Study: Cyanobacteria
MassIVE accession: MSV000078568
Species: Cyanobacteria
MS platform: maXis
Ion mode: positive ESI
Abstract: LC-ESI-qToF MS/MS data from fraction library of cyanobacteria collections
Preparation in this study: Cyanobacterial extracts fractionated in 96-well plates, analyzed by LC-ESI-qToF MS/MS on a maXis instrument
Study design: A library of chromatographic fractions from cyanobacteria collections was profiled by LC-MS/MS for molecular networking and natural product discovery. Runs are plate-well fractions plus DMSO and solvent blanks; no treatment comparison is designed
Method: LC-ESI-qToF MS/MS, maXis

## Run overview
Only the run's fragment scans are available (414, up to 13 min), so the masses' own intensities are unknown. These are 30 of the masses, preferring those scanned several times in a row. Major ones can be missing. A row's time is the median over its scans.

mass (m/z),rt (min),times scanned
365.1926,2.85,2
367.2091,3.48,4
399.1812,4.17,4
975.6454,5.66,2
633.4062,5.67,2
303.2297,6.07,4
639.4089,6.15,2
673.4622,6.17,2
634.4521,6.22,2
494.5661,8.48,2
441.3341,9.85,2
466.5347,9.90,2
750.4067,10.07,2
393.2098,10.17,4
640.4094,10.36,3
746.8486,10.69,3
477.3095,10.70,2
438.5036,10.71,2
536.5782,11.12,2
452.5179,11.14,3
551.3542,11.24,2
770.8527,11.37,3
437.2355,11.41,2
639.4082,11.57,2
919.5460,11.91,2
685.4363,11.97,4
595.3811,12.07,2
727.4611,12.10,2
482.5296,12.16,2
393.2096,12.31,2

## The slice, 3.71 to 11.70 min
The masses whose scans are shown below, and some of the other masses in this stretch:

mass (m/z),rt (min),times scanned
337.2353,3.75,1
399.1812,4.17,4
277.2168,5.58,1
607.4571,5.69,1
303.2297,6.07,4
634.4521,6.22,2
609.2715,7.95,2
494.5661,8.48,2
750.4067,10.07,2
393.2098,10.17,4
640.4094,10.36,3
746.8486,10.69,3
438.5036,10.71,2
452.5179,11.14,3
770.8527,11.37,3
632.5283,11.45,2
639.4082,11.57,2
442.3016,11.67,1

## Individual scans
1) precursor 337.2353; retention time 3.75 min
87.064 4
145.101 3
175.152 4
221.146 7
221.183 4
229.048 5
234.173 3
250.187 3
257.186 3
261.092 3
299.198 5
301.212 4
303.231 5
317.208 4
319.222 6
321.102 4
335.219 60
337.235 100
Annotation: Ion formula probably C20H33O4+. This scan alone may not settle the call.

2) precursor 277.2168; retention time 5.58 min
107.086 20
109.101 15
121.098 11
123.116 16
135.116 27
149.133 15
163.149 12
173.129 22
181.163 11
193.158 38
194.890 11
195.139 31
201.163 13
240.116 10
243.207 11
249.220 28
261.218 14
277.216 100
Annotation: Ion formula probably C18H29O2+.
Assigned peaks: 107.086 C8H11+; 109.101 C8H13+; 123.116 C9H15+; 135.116 C10H15+; 149.133 C11H17+; 163.149 C12H19+; 193.158 C13H21O+ (C5H8O lost); 195.139 C12H19O2+ (C6H10 lost); 201.163 C15H21+ (C3H8O2 lost); 249.220 C17H29O+ (CO lost); 277.216 C18H29O2+ (precursor)

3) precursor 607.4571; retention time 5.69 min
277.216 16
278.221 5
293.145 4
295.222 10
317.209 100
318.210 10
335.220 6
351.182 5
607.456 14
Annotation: Ion formula probably C36H63O7+.
Assigned peaks: 277.216 C18H29O2+; 317.209 C20H29O3+; 335.220 C20H31O4+; 351.182 C19H27O6+; 607.456 C36H63O7+ (precursor)

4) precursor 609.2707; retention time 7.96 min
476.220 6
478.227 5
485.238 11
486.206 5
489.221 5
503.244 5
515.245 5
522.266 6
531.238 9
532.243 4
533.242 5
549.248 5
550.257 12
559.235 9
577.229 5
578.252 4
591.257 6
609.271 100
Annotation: Ion formula probably C35H37N4O6+. Likely class: Tetrapyrroles and derivatives.
Assigned peaks: 531.238 C33H31N4O3+ (C2H6O3 lost); 549.248 C33H33N4O4+ (C2H4O2 lost); 559.235 C34H31N4O4+; 591.257 C35H35N4O5+ (H2O lost); 609.271 C35H37N4O6+ (precursor)

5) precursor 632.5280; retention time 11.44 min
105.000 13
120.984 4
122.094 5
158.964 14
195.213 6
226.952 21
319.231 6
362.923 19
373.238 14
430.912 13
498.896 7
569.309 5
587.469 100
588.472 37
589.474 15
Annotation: Ion formula probably C39H70NO5+. This ion alone may not settle the call.
Assigned peaks: 587.469 C37H63O5+ (C2H7N lost)

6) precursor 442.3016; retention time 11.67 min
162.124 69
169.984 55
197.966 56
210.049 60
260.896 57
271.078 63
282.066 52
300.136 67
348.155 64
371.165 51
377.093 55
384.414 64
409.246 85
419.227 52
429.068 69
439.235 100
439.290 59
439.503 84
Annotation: Ion formula probably C26H42NaO4+. The selected precursor is its M+1 isotope peak.

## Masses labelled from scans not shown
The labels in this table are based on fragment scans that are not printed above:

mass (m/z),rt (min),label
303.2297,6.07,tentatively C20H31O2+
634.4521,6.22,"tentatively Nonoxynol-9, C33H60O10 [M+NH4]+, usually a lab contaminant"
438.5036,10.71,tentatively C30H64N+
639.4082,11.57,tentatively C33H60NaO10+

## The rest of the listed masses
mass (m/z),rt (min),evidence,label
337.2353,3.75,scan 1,tentatively C20H33O4+
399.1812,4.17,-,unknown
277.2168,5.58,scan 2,tentatively C18H29O2+
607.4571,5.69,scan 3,tentatively C36H63O7+
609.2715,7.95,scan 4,tentatively C35H37N4O6+
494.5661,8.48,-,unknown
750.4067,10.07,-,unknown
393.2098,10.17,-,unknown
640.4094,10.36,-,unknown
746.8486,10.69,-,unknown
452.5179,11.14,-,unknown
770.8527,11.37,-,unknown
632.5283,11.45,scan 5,tentatively C39H70NO5+
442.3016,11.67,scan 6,perhaps an isotope peak of C26H42NaO4+